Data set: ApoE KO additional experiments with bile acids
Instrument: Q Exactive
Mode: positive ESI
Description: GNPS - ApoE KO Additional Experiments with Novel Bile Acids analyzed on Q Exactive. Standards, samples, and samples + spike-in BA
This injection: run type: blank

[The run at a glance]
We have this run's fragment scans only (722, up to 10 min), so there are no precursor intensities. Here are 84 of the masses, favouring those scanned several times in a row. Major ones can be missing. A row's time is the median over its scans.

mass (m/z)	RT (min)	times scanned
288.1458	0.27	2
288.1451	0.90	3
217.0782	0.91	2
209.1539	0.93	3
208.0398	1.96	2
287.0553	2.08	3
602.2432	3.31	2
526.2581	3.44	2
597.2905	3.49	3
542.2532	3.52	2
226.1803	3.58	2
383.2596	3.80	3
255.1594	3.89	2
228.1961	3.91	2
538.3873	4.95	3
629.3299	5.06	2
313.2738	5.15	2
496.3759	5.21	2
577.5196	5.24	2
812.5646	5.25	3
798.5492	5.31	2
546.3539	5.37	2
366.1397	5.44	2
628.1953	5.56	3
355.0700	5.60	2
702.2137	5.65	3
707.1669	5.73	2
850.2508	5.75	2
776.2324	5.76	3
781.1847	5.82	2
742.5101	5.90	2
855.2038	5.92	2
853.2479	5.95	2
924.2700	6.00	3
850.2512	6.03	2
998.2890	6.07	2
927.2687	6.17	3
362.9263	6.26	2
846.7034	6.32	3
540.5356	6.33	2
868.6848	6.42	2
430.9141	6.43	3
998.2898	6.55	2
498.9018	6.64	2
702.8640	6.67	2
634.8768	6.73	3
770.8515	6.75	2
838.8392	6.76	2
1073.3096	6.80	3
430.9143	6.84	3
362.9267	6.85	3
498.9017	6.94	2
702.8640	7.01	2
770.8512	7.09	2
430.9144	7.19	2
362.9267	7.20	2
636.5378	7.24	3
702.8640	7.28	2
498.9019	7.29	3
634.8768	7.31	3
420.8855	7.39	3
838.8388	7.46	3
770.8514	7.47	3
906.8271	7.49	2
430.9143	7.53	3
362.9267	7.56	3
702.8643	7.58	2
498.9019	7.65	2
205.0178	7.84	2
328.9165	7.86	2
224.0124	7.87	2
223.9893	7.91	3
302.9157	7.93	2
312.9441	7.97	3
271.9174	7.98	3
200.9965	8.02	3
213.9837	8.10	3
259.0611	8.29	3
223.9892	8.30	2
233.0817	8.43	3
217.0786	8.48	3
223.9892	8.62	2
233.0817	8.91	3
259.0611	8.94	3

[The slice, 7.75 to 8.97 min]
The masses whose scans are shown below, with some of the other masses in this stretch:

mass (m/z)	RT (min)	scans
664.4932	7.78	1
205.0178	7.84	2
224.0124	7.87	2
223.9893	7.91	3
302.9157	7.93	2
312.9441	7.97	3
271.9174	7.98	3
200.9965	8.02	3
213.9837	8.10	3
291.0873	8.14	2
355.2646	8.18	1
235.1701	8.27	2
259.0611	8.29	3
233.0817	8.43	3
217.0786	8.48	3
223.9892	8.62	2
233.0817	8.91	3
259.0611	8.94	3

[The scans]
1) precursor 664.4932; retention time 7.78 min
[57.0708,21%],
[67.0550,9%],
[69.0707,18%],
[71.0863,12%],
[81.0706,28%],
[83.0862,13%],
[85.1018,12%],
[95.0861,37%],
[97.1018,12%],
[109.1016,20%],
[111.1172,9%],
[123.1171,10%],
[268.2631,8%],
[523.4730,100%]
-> Fragments: 523.4730 C33H63O4+, 95.0861 C7H11+. Fragments are those of a phosphatidylethanolamine. Mass fits PE 30:0, C35H70NO8P, as [M+H]+. Only the total of carbons and double bonds is known.

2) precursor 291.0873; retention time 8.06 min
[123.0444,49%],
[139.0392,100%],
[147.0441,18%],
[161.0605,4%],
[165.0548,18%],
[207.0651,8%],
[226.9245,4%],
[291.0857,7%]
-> Fragments: 165.0548 C9H9O3+, 139.0392 C7H7O3+, 123.0444 C7H7O2+. Level 2: epicatechin | C15H14O6 | [M+H]+ | Oc1cc(O)c2c(c1)OC(c1ccc(O)c(O)c1)C(O)C2 Ambiguous: 3`,4,4`,5,7-Pentahydroxyflavan (Oc1cc(O)c2c(c1)OC(c1ccc(O)c(O)c1)CC2O) fits too. Compound class: Phenylpropanoids and polyketides > Flavonoids.

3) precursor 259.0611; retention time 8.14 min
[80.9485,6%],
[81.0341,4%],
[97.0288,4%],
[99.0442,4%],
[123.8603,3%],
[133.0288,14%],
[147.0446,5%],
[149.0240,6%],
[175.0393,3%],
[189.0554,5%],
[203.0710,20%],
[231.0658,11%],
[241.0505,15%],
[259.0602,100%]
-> Peaks explained: 241.0505 C14H9O4+, 203.0710 C12H11O3+. Composition C14H11O5+; not identified further. Confidence 0.97.

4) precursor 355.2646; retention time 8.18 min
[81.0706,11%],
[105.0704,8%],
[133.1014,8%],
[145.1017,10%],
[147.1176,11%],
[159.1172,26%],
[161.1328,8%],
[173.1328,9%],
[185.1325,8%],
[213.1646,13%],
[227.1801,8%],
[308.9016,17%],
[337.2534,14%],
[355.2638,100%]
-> Assigned ions: 337.2534 C24H33O+, 213.1646 C16H21+, 159.1172 C12H15+. Composition C24H35O2+; not identified further. Confidence 0.99. Likely class: Steroids and steroid derivatives.

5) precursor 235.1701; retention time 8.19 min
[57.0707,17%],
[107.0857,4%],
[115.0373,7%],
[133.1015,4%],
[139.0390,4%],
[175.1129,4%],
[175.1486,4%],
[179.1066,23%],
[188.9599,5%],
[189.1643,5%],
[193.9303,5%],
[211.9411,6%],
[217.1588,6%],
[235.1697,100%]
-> Fragment formulas: 217.1588 C15H21O+, 189.1643 C14H21+, 179.1066 C11H15O2+, 175.1129 C12H15O+, 133.1015 C10H13+, 57.0707 C4H9+. Composition C15H23O2+; not identified further. Confidence 0.98.

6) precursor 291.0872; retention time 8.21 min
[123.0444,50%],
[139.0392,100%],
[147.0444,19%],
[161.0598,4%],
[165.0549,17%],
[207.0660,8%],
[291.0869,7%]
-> Fragments: 147.0444 C9H7O2+, 139.0392 C7H7O3+, 123.0444 C7H7O2+. C15H14O6, seen as [M+H]+. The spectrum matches epicatechin, O1c2cc(O)cc(O)c2CC(O)C1c1ccc(O)c(O)c1 (MSI level 2). Alternative with the same formula: 3`,4,4`,5,7-Pentahydroxyflavan (Oc1cc(O)c2c(c1)OC(c1ccc(O)c(O)c1)CC2O). Belongs to Phenylpropanoids and polyketides > Flavonoids.

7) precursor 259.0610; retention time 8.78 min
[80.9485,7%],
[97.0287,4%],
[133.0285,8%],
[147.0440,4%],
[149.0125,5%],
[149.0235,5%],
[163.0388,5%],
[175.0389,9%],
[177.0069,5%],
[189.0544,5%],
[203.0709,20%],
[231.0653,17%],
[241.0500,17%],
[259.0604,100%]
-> Peaks explained: 241.0500 C14H9O4+, 203.0709 C12H11O3+. Composition C14H11O5+; not identified further. Confidence 0.97.

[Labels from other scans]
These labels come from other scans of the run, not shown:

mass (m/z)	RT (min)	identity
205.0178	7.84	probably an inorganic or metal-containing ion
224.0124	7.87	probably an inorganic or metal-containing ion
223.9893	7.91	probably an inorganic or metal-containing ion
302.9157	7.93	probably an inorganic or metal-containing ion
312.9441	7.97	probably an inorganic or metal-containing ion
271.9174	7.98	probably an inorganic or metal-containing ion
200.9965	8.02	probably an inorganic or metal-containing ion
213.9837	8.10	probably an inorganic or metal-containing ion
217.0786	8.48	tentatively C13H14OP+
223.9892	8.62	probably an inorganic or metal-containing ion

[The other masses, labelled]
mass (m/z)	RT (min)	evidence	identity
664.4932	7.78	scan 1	PE 30:0, C35H70NO8P [M+H]+
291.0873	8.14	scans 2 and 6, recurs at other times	putatively epicatechin or an isomer, C15H14O6 [M+H]+ (perhaps background, or a peak's tail)
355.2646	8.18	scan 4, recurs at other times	C24H35O2+ (perhaps background, or a peak's tail)
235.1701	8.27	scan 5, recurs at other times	C15H23O2+ (perhaps background, or a peak's tail)
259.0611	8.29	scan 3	C14H11O5+
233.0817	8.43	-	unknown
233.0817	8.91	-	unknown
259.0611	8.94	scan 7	C14H11O5+